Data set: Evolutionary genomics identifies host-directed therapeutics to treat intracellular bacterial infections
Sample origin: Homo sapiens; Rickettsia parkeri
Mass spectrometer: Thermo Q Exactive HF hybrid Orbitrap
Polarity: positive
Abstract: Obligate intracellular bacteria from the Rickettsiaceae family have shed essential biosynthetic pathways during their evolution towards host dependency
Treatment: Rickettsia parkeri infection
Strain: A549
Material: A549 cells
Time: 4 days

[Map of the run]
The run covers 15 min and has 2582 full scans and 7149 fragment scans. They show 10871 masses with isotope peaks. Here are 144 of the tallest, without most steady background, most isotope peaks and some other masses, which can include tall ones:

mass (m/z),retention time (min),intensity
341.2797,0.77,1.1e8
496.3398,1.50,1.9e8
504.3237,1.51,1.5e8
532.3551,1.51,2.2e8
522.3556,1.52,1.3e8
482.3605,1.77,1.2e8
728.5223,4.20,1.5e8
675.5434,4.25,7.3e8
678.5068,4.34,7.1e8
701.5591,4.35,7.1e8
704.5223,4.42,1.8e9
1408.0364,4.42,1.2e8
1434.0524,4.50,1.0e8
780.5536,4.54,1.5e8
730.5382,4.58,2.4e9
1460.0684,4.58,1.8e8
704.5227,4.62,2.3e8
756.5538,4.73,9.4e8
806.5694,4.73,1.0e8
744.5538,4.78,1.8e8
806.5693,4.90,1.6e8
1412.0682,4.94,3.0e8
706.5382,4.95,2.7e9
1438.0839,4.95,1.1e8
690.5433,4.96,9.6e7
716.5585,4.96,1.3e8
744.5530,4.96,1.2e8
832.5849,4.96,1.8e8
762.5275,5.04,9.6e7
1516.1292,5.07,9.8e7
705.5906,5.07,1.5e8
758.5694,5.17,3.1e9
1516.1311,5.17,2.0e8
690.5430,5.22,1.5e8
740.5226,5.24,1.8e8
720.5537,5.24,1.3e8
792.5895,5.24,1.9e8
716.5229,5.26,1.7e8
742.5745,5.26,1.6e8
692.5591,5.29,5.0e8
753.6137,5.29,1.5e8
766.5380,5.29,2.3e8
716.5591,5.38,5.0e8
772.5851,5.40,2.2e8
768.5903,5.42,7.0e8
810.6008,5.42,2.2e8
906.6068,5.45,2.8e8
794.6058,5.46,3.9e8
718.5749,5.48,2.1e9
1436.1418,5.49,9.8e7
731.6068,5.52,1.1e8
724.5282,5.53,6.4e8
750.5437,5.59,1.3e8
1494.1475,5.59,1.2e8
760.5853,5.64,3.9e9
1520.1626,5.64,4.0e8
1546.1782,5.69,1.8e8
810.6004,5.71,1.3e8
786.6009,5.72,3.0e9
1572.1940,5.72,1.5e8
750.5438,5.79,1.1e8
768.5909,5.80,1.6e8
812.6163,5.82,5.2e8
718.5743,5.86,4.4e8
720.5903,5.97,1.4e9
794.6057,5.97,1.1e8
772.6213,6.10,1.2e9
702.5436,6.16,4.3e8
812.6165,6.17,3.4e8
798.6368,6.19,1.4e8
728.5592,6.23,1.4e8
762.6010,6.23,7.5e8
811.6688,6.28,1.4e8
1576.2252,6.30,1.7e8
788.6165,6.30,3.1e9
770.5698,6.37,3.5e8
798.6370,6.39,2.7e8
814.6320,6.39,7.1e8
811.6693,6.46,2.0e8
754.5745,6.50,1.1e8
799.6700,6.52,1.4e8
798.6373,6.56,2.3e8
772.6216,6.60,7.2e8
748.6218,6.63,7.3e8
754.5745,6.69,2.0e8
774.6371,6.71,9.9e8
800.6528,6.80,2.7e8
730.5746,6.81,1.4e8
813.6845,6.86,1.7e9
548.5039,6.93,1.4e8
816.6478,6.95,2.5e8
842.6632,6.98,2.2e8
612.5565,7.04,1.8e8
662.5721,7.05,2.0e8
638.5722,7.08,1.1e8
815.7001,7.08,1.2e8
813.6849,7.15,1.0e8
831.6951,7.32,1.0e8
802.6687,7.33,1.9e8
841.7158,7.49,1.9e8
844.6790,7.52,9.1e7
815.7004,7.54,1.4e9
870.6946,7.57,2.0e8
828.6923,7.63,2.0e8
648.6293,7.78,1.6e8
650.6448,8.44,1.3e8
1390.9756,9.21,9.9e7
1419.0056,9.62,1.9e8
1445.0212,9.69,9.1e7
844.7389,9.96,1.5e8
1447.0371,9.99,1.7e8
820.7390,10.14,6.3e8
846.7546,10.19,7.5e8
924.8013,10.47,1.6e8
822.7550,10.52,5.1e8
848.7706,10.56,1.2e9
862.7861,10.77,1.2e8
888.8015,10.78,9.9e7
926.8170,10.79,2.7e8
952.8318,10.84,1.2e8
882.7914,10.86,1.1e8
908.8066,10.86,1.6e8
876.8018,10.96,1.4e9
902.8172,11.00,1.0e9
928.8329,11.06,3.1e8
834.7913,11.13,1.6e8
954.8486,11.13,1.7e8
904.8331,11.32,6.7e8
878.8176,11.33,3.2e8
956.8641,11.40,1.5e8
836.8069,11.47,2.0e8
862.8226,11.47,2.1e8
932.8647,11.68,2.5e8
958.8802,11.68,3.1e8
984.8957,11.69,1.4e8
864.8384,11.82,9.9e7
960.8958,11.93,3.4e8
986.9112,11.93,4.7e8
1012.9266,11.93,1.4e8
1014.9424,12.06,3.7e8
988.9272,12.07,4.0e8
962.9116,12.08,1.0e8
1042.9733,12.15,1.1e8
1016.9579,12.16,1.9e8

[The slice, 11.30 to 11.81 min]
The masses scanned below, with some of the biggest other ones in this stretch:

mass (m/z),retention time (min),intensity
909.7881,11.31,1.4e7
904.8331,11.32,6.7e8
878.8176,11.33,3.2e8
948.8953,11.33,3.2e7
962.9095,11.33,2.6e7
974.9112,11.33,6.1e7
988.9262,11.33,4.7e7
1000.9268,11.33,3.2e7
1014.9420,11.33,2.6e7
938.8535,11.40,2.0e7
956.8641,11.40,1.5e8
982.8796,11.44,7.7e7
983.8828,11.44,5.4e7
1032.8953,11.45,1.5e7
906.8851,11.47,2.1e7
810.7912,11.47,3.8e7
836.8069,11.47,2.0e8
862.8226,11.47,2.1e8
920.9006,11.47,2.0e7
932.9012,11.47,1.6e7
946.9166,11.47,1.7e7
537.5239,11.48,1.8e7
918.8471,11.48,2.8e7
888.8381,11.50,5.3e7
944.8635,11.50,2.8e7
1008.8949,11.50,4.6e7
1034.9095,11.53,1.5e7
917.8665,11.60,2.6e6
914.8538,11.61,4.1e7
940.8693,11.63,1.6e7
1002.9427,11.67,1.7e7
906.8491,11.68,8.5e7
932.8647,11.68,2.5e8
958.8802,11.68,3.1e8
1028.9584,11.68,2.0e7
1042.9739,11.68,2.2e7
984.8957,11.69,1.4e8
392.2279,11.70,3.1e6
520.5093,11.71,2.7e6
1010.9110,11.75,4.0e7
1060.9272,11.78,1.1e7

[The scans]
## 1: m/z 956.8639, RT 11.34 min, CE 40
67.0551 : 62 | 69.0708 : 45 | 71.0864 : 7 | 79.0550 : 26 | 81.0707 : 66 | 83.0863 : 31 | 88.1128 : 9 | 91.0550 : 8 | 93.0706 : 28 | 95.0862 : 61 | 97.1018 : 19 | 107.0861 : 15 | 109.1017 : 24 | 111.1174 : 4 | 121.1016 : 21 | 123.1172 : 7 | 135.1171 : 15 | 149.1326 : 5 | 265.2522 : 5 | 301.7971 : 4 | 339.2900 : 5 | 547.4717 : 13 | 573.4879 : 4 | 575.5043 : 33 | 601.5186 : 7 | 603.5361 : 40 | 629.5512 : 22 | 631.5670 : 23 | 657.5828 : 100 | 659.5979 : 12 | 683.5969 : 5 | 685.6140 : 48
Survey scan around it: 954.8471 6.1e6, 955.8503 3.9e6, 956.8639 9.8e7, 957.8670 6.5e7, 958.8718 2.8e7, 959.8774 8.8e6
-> [M+NH4]+ of TG 58:4, C61H110O6 (rule-based lipid annotation).
Peak assignments:
67.0551 = C5H7+
69.0708 = C5H9+
71.0864 = C5H11+
79.0550 = C6H7+
81.0707 = C6H9+
83.0863 = C6H11+
88.1128 = C5H14N+
91.0550 = C7H7+
93.0706 = C7H9+
95.0862 = C7H11+
97.1018 = C7H13+
107.0861 = C8H11+
109.1017 = C8H13+
111.1174 = C8H15+
121.1016 = C9H13+
123.1172 = C9H15+
135.1171 = C10H15+
149.1326 = C11H17+

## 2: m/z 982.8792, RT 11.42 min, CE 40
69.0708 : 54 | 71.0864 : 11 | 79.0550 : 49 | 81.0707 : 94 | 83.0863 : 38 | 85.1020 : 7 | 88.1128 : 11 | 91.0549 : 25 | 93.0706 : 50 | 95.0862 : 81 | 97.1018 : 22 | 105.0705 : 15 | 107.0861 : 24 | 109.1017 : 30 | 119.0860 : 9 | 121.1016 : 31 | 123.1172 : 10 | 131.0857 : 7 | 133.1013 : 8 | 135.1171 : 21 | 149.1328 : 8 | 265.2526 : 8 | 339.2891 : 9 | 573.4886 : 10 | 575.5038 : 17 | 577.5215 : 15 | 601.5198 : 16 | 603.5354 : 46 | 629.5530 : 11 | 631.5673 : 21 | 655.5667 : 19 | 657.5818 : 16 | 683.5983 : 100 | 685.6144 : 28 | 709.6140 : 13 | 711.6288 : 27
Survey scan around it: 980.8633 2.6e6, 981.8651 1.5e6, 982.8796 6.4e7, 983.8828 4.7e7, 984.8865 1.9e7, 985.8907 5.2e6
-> Composition C63H116NO6+; not identified further. Estimated probability 0.99. Class: Glycerolipids.
Peak assignments:
69.0708 = C5H9+
71.0864 = C5H11+
79.0550 = C6H7+
81.0707 = C6H9+
83.0863 = C6H11+
85.1020 = C6H13+
91.0549 = C7H7+
93.0706 = C7H9+
95.0862 = C7H11+
97.1018 = C7H13+
105.0705 = C8H9+
107.0861 = C8H11+
109.1017 = C8H13+
119.0860 = C9H11+
121.1016 = C9H13+
123.1172 = C9H15+
131.0857 = C10H11+
133.1013 = C10H13+
135.1171 = C10H15+
149.1328 = C11H17+
577.5215 = C37H69O4+
629.5530 = C41H73O4+

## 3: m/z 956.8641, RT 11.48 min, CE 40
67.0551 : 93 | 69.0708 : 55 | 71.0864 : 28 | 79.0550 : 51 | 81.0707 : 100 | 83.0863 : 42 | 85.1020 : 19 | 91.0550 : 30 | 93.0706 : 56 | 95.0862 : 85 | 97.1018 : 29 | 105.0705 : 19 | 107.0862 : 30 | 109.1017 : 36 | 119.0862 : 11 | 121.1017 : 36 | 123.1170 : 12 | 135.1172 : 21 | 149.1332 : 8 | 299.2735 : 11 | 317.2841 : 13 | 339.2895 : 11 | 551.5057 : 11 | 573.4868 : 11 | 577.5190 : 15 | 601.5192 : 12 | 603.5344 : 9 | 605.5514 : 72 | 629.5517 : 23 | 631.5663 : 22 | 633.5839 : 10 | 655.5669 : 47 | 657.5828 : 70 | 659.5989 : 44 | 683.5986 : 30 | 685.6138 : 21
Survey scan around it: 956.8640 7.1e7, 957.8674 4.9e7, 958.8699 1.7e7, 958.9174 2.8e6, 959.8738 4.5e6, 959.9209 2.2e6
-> triacylglycerol; TG 58:4; C61H110O6; [M+NH4]+.
Peak assignments:
67.0551 = C5H7+
69.0708 = C5H9+
71.0864 = C5H11+
79.0550 = C6H7+
81.0707 = C6H9+
83.0863 = C6H11+
85.1020 = C6H13+
91.0550 = C7H7+
93.0706 = C7H9+
95.0862 = C7H11+
97.1018 = C7H13+
105.0705 = C8H9+
107.0862 = C8H11+
109.1017 = C8H13+
119.0862 = C9H11+
121.1017 = C9H13+
123.1170 = C9H15+
135.1172 = C10H15+
149.1332 = C11H17+
551.5057 = C35H67O4+
633.5839 = C41H77O4+

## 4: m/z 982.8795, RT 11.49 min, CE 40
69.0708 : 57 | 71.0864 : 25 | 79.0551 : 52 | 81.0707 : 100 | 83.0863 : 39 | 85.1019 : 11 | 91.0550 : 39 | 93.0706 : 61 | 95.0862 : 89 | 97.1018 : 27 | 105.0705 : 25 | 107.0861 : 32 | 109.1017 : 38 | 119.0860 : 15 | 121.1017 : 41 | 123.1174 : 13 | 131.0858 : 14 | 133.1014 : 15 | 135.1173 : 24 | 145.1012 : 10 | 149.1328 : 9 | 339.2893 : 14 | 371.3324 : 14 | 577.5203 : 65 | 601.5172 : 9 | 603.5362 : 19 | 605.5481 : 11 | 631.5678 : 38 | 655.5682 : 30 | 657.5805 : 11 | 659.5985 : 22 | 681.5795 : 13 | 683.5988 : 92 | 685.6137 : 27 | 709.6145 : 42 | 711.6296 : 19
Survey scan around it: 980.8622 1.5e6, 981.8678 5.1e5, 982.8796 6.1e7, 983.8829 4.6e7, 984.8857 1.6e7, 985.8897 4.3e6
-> Level 3: TG 60:5 | C63H112O6 | [M+NH4]+.
Peak assignments:
69.0708 = C5H9+
71.0864 = C5H11+
79.0551 = C6H7+
81.0707 = C6H9+
83.0863 = C6H11+
85.1019 = C6H13+
91.0550 = C7H7+
93.0706 = C7H9+
95.0862 = C7H11+
97.1018 = C7H13+
105.0705 = C8H9+
107.0861 = C8H11+
109.1017 = C8H13+
119.0860 = C9H11+
121.1017 = C9H13+
123.1174 = C9H15+
131.0858 = C10H11+
133.1014 = C10H13+
135.1173 = C10H15+
145.1012 = C11H13+
149.1328 = C11H17+
371.3324 = C26H43O+
655.5682 = C43H75O4+

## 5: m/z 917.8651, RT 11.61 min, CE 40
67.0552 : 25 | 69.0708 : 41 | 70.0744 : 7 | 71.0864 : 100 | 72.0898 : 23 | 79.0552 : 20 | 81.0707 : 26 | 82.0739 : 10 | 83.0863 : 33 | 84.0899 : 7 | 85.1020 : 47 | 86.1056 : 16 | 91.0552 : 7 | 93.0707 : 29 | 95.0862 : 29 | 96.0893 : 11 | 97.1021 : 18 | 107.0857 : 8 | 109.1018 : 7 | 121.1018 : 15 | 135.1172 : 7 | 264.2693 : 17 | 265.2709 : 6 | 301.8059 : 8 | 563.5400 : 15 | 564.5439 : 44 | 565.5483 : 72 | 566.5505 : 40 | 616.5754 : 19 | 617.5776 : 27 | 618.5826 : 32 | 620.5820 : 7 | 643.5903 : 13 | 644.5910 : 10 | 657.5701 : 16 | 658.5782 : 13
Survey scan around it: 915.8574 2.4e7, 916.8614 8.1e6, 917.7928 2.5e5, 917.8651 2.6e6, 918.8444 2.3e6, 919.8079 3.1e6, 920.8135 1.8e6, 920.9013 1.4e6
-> Ion formula probably C58H113N2O5+. This ion alone may not settle the call. Estimated probability 0.88.
Peak assignments:
67.0552 = C5H7+
69.0708 = C5H9+
71.0864 = C5H11+
79.0552 = C6H7+
81.0707 = C6H9+
83.0863 = C6H11+
85.1020 = C6H13+
91.0552 = C7H7+
93.0707 = C7H9+
95.0862 = C7H11+
97.1021 = C7H13+
107.0857 = C8H11+
109.1018 = C8H13+
121.1018 = C9H13+
135.1172 = C10H15+
264.2693 = C18H34N+
617.5776 = C40H75NO3+•

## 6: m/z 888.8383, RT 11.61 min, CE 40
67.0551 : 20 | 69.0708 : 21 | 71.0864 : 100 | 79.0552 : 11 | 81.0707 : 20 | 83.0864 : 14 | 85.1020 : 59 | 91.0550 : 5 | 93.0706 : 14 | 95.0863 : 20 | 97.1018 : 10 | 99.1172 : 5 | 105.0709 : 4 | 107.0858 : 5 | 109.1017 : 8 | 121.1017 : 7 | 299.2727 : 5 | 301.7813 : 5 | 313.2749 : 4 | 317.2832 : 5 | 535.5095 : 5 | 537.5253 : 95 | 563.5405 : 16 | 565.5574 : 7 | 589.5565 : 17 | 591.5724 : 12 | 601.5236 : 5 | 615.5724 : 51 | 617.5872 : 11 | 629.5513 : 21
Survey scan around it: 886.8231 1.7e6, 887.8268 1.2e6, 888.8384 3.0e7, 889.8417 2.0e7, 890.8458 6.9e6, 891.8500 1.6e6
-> Ion C57H110NO5+, likely [M+NH4]+ of C57H106O5; structure open. Estimated probability 0.97. Class: Glycerolipids.
Peak assignments:
67.0551 = C5H7+
69.0708 = C5H9+
71.0864 = C5H11+
79.0552 = C6H7+
81.0707 = C6H9+
83.0864 = C6H11+
85.1020 = C6H13+
91.0550 = C7H7+
93.0706 = C7H9+
95.0863 = C7H11+
97.1018 = C7H13+
99.1172 = C7H15+
105.0709 = C8H9+
107.0858 = C8H11+
109.1017 = C8H13+
121.1017 = C9H13+
313.2749 = C19H37O3+
565.5574 = C37H73O3+

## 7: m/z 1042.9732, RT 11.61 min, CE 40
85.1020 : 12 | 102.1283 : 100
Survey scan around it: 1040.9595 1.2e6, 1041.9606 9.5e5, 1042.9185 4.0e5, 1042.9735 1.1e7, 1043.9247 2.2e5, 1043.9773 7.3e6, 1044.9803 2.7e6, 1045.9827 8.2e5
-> Composition C67H128NO6+; not identified further. Estimated probability 0.90. Class: Glycerolipids.
Peak assignments:
85.1020 = C6H13+

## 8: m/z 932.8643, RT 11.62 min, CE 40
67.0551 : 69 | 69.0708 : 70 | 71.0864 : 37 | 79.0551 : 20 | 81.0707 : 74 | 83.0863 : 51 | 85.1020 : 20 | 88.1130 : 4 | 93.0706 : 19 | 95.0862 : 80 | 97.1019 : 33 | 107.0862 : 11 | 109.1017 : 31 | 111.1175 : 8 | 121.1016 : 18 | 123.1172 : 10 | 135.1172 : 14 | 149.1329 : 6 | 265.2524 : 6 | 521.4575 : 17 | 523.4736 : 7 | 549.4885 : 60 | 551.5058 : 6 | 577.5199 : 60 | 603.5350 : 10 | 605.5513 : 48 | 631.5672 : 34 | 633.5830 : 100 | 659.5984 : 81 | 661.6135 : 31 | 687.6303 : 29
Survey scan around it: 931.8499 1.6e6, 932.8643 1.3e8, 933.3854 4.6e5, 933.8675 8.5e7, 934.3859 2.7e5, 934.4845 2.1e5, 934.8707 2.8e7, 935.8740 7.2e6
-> [M+NH4]+ of TG 56:2, C59H110O6 (rule-based lipid annotation). Only the total of carbons and double bonds is known.
Peak assignments:
67.0551 = C5H7+
69.0708 = C5H9+
71.0864 = C5H11+
79.0551 = C6H7+
81.0707 = C6H9+
83.0863 = C6H11+
85.1020 = C6H13+
88.1130 = C5H14N+
93.0706 = C7H9+
95.0862 = C7H11+
97.1019 = C7H13+
107.0862 = C8H11+
109.1017 = C8H13+
111.1175 = C8H15+
121.1016 = C9H13+
123.1172 = C9H15+
135.1172 = C10H15+
149.1329 = C11H17+
551.5058 = C35H67O4+

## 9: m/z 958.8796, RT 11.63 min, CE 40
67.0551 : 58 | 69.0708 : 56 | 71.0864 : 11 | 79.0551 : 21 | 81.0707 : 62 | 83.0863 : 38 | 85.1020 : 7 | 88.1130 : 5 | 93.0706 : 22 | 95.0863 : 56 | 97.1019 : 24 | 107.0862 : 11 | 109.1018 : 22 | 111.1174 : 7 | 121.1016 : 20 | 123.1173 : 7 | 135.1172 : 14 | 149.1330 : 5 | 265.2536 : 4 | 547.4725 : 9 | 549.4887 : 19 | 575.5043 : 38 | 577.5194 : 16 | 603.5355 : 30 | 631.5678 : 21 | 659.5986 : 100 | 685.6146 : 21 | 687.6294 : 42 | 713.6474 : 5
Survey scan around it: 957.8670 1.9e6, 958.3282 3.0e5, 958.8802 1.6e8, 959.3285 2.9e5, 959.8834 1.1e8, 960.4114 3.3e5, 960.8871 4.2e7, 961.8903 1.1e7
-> triacylglycerol; TG 58:3; C61H112O6; [M+NH4]+.
Peak assignments:
67.0551 = C5H7+
69.0708 = C5H9+
71.0864 = C5H11+
79.0551 = C6H7+
81.0707 = C6H9+
83.0863 = C6H11+
85.1020 = C6H13+
88.1130 = C5H14N+
93.0706 = C7H9+
95.0863 = C7H11+
97.1019 = C7H13+
107.0862 = C8H11+
109.1018 = C8H13+
111.1174 = C8H15+
121.1016 = C9H13+
123.1173 = C9H15+
135.1172 = C10H15+
149.1330 = C11H17+
265.2536 = C18H33O+
713.6474 = C47H85O4+

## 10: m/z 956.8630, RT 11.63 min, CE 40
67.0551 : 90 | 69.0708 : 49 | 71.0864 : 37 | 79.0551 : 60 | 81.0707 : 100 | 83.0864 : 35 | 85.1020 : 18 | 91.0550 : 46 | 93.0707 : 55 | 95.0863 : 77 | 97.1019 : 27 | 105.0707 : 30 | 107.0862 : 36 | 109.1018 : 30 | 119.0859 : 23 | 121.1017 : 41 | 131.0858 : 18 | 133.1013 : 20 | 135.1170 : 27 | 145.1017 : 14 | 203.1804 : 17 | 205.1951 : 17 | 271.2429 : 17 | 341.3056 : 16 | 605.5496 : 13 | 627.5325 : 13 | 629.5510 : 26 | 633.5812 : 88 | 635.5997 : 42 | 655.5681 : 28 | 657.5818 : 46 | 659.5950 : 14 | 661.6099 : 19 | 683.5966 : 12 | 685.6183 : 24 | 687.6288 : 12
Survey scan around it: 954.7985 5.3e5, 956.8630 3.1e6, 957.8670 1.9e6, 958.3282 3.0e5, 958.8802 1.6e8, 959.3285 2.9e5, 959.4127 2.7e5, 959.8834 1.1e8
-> Ion C61H114NO6+, likely [M+NH4]+ of C61H110O6; structure open. Estimated probability 0.99. Class: Glycerolipids.
Peak assignments:
67.0551 = C5H7+
69.0708 = C5H9+
71.0864 = C5H11+
79.0551 = C6H7+
81.0707 = C6H9+
83.0864 = C6H11+
85.1020 = C6H13+
91.0550 = C7H7+
93.0707 = C7H9+
95.0863 = C7H11+
97.1019 = C7H13+
105.0707 = C8H9+
107.0862 = C8H11+
109.1018 = C8H13+
119.0859 = C9H11+
121.1017 = C9H13+
131.0858 = C10H11+
133.1013 = C10H13+
135.1170 = C10H15+
145.1017 = C11H13+
203.1804 = C15H23+
271.2429 = C20H31+
635.5997 = C41H79O4+
655.5681 = C43H75O4+
685.6183 = C45H81O4+

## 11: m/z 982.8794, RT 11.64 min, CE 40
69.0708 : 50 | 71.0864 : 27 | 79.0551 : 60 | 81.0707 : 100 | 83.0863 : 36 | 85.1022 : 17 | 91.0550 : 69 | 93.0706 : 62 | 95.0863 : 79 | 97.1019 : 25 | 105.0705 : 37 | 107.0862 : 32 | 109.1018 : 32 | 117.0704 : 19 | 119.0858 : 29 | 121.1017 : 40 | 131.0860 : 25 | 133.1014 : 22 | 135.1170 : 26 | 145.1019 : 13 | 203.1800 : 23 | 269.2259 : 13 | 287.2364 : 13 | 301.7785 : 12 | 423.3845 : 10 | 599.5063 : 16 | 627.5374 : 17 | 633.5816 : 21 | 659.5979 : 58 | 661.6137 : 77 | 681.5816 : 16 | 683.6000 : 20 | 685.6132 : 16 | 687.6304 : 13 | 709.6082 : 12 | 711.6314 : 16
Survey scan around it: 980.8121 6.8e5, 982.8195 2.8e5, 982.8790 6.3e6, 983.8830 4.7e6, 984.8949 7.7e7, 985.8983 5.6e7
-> Composition C63H116NO6+; not identified further. Estimated probability 0.99. Class: Glycerolipids.
Peak assignments:
69.0708 = C5H9+
71.0864 = C5H11+
79.0551 = C6H7+
81.0707 = C6H9+
83.0863 = C6H11+
85.1022 = C6H13+
91.0550 = C7H7+
93.0706 = C7H9+
95.0863 = C7H11+
97.1019 = C7H13+
105.0705 = C8H9+
107.0862 = C8H11+
109.1018 = C8H13+
117.0704 = C9H9+
119.0858 = C9H11+
121.1017 = C9H13+
131.0860 = C10H11+
133.1014 = C10H13+
135.1170 = C10H15+
145.1019 = C11H13+
203.1800 = C15H23+
599.5063 = C39H67O4+
627.5374 = C41H71O4+
683.6000 = C45H79O4+
711.6314 = C47H83O4+

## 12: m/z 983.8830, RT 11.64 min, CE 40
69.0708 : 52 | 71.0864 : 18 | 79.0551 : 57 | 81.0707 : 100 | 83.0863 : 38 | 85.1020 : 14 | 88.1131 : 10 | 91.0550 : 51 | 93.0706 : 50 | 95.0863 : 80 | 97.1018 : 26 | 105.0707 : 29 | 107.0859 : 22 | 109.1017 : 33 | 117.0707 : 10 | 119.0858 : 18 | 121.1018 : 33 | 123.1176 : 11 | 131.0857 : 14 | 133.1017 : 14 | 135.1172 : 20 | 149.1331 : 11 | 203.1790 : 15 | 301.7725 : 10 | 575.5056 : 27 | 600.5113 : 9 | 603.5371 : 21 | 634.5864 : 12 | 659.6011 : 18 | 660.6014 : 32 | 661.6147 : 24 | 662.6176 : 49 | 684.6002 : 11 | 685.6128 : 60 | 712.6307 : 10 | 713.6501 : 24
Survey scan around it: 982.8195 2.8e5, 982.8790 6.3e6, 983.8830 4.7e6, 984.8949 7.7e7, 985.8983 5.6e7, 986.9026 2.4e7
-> Ion formula probably C63H116NO6+.

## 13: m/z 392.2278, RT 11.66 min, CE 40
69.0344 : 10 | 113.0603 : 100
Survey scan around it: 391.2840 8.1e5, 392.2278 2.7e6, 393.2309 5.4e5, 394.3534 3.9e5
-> Ion C18H34NO8+, likely [M+NH4]+ of C18H30O8; structure open. Estimated probability 0.98.
Possible structures for C18H30O8 [M+NH4]+ (probability):
C=C(C)C(=O)OCCOCCOCCOCCOCCOC(=O)C(=C)C: 0.53
other: 0.47
Peak assignments:
69.0344 = C4H5O+
113.0603 = C6H9O2+

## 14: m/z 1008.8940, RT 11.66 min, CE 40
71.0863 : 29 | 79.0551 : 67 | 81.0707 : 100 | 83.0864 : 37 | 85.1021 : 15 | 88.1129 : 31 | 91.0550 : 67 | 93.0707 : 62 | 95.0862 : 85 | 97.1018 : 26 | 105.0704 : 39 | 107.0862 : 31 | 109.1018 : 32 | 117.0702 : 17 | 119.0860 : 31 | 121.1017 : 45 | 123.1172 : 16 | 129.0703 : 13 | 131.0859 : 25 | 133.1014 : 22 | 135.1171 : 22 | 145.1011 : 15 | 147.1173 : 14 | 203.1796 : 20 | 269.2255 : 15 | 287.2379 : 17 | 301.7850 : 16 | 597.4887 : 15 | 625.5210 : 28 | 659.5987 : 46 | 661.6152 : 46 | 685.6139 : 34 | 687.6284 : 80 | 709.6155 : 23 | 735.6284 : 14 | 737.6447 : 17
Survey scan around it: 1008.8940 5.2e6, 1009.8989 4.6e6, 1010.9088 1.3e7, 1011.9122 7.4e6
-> Composition C65H118NO6+; not identified further. Estimated probability 0.98. Class: Glycerolipids.
Peak assignments:
71.0863 = C5H11+
79.0551 = C6H7+
81.0707 = C6H9+
83.0864 = C6H11+
85.1021 = C6H13+
91.0550 = C7H7+
93.0707 = C7H9+
95.0862 = C7H11+
97.1018 = C7H13+
105.0704 = C8H9+
107.0862 = C8H11+
109.1018 = C8H13+
117.0702 = C9H9+
119.0860 = C9H11+
121.1017 = C9H13+
123.1172 = C9H15+
129.0703 = C10H9+
131.0859 = C10H11+
133.1014 = C10H13+
135.1171 = C10H15+
147.1173 = C11H15+
287.2379 = C20H31O+
625.5210 = C41H69O4+
661.6152 = C43H81O4+
709.6155 = C47H81O4+

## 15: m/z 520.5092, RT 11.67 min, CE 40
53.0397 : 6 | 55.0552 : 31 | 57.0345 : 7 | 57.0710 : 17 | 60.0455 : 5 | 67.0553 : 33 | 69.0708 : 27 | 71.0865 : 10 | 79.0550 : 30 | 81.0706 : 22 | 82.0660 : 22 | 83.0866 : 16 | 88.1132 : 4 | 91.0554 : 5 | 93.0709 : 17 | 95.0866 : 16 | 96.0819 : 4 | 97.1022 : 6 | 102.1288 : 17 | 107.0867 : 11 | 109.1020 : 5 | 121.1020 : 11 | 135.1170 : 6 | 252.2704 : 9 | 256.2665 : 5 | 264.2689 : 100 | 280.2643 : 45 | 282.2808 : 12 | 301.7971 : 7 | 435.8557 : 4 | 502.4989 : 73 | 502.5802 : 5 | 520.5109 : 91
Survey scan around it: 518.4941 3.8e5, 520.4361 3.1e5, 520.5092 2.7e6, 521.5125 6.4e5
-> The fragments point to ceramide: Cer 18:1;O2/16:0, C34H67NO3, [M+H-H2O]+.
Peak assignments:
53.0397 = C4H5+
55.0552 = C4H7+
57.0345 = C3H5O+
57.0710 = C4H9+
60.0455 = C2H6NO+
67.0553 = C5H7+
69.0708 = C5H9+
71.0865 = C5H11+
79.0550 = C6H7+
81.0706 = C6H9+
82.0660 = C5H8N+
83.0866 = C6H11+
88.1132 = C5H14N+
91.0554 = C7H7+
93.0709 = C7H9+
95.0866 = C7H11+
96.0819 = C6H10N+
97.1022 = C7H13+
102.1288 = C6H16N+
107.0867 = C8H11+
109.1020 = C8H13+
121.1020 = C9H13+
135.1170 = C10H15+
252.2704 = C17H34N+
280.2643 = C18H34NO+
282.2808 = C18H36NO+
520.5109 = C34H66NO2+ precursor

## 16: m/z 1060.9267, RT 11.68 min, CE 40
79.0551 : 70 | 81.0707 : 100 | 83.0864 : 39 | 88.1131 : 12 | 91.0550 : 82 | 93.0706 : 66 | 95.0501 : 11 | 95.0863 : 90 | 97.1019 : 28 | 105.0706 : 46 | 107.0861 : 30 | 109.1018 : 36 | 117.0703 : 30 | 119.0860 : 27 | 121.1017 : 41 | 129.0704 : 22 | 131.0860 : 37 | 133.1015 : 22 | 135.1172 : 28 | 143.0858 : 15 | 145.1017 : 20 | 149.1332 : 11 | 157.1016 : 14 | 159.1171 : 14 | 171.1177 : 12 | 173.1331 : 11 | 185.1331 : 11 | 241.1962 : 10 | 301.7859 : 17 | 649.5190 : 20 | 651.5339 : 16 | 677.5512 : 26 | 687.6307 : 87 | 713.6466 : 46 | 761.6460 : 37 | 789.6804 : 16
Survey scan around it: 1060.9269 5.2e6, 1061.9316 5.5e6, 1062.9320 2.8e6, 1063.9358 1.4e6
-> Ion C69H122NO6+, likely [M+NH4]+ of C69H118O6; structure open. Estimated probability 0.92. Class: Glycerolipids.
Peak assignments:
79.0551 = C6H7+
81.0707 = C6H9+
83.0864 = C6H11+
91.0550 = C7H7+
93.0706 = C7H9+
95.0501 = C6H7O+
95.0863 = C7H11+
97.1019 = C7H13+
105.0706 = C8H9+
107.0861 = C8H11+
109.1018 = C8H13+
117.0703 = C9H9+
119.0860 = C9H11+
121.1017 = C9H13+
129.0704 = C10H9+
131.0860 = C10H11+
133.1015 = C10H13+
135.1172 = C10H15+
143.0858 = C11H11+
145.1017 = C11H13+
149.1332 = C11H17+
157.1016 = C12H13+
159.1171 = C12H15+
171.1177 = C13H15+
173.1331 = C13H17+
185.1331 = C14H17+
241.1962 = C18H25+
687.6307 = C45H83O4+
713.6466 = C47H85O4+
789.6804 = C53H89O4+

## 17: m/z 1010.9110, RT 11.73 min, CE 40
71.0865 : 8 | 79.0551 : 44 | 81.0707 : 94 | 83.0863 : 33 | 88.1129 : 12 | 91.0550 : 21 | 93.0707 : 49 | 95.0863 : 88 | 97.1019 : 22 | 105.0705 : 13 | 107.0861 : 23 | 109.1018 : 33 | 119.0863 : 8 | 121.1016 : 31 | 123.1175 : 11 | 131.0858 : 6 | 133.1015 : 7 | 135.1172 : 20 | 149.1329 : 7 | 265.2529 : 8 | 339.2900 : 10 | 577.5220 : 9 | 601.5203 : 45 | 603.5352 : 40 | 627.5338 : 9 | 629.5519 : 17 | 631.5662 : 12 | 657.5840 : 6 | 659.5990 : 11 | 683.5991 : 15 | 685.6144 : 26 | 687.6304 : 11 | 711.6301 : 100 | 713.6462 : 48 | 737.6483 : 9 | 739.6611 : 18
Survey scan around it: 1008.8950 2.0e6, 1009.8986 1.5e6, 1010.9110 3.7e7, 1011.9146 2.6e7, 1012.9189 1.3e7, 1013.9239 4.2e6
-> Composition C65H120NO6+; not identified further. Estimated probability 0.99. Class: Glycerolipids.
Peak assignments:
71.0865 = C5H11+
79.0551 = C6H7+
81.0707 = C6H9+
83.0863 = C6H11+
91.0550 = C7H7+
93.0707 = C7H9+
95.0863 = C7H11+
97.1019 = C7H13+
105.0705 = C8H9+
107.0861 = C8H11+
109.1018 = C8H13+
119.0863 = C9H11+
121.1016 = C9H13+
123.1175 = C9H15+
131.0858 = C10H11+
133.1015 = C10H13+
135.1172 = C10H15+
149.1329 = C11H17+
577.5220 = C37H69O4+
657.5840 = C43H77O4+
737.6483 = C49H85O4+

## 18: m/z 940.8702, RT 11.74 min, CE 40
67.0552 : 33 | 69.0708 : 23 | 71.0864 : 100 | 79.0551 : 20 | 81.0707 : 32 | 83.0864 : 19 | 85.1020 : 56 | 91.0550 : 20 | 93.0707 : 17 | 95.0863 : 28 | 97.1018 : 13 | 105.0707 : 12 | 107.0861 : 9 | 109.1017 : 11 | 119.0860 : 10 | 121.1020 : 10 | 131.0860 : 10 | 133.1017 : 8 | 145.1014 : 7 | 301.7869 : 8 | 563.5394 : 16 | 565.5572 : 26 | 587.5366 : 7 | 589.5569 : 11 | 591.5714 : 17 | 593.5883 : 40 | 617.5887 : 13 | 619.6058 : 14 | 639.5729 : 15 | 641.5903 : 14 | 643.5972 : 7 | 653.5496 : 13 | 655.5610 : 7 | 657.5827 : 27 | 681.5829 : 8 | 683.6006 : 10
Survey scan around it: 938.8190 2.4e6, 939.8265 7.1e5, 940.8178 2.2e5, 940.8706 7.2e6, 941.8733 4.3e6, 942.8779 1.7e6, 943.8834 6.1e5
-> Composition C61H114NO5+; not identified further. This ion alone may not settle the call. Estimated probability 0.95.
Peak assignments:
67.0552 = C5H7+
69.0708 = C5H9+
71.0864 = C5H11+
79.0551 = C6H7+
81.0707 = C6H9+
83.0864 = C6H11+
85.1020 = C6H13+
91.0550 = C7H7+
93.0707 = C7H9+
95.0863 = C7H11+
97.1018 = C7H13+
105.0707 = C8H9+
107.0861 = C8H11+
109.1017 = C8H13+
119.0860 = C9H11+
121.1020 = C9H13+
131.0860 = C10H11+
133.1017 = C10H13+
145.1014 = C11H13+
565.5572 = C37H73O3+
617.5887 = C41H77O3+
619.6058 = C41H79O3+
641.5903 = C43H77O3+
683.6006 = C45H79O4+

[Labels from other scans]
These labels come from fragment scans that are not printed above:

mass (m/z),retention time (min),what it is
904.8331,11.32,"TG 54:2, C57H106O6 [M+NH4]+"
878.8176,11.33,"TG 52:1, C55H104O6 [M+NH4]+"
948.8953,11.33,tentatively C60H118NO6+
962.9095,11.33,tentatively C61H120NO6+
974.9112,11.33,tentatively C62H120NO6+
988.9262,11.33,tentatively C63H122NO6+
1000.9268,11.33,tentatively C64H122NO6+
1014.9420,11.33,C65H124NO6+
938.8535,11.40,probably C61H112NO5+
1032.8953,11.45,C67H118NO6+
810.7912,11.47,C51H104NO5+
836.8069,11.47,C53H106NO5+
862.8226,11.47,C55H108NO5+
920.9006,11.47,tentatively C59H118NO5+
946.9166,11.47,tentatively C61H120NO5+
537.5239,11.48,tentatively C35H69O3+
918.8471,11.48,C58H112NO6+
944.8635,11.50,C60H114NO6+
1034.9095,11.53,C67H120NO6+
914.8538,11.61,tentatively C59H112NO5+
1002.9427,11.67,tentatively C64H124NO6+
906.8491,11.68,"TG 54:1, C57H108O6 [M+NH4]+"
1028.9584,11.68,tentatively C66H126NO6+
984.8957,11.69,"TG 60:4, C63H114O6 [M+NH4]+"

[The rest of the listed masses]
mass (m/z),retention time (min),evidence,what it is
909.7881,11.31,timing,probably [M+Na]+ of the molecule that gives 904.8331 (TG 54:2)
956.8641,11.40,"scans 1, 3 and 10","TG 58:4, C61H110O6 [M+NH4]+"
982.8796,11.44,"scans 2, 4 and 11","TG 60:5, C63H112O6 [M+NH4]+"
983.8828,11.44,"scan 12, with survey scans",probably an isotope peak of 982.8796
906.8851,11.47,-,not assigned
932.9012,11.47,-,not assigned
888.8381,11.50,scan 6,probably C57H106O5 [M+NH4]+
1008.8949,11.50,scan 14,C65H118NO6+
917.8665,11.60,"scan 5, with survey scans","probably an isotope peak of 914.8538, and not the ion that its scan alone suggests"
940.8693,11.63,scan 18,probably C61H114NO5+
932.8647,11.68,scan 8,"TG 56:2, C59H110O6 [M+NH4]+"
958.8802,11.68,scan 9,"TG 58:3, C61H112O6 [M+NH4]+"
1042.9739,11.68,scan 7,C67H128NO6+
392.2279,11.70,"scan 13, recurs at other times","probably C18H30O8 [M+NH4]+ (perhaps background, or a peak's tail)"
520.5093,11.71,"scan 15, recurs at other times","Cer 18:1;O2/16:0, C34H67NO3 [M+H-H2O]+ (perhaps background, or a peak's tail)"
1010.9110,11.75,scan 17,C65H120NO6+
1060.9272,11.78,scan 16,probably C69H118O6 [M+NH4]+

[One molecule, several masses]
- At 11.32 min, 2 masses probably come from one molecule, TG 54:2 (C57H106O6): 904.8331 [M+NH4]+ and 909.7881 [M+Na]+.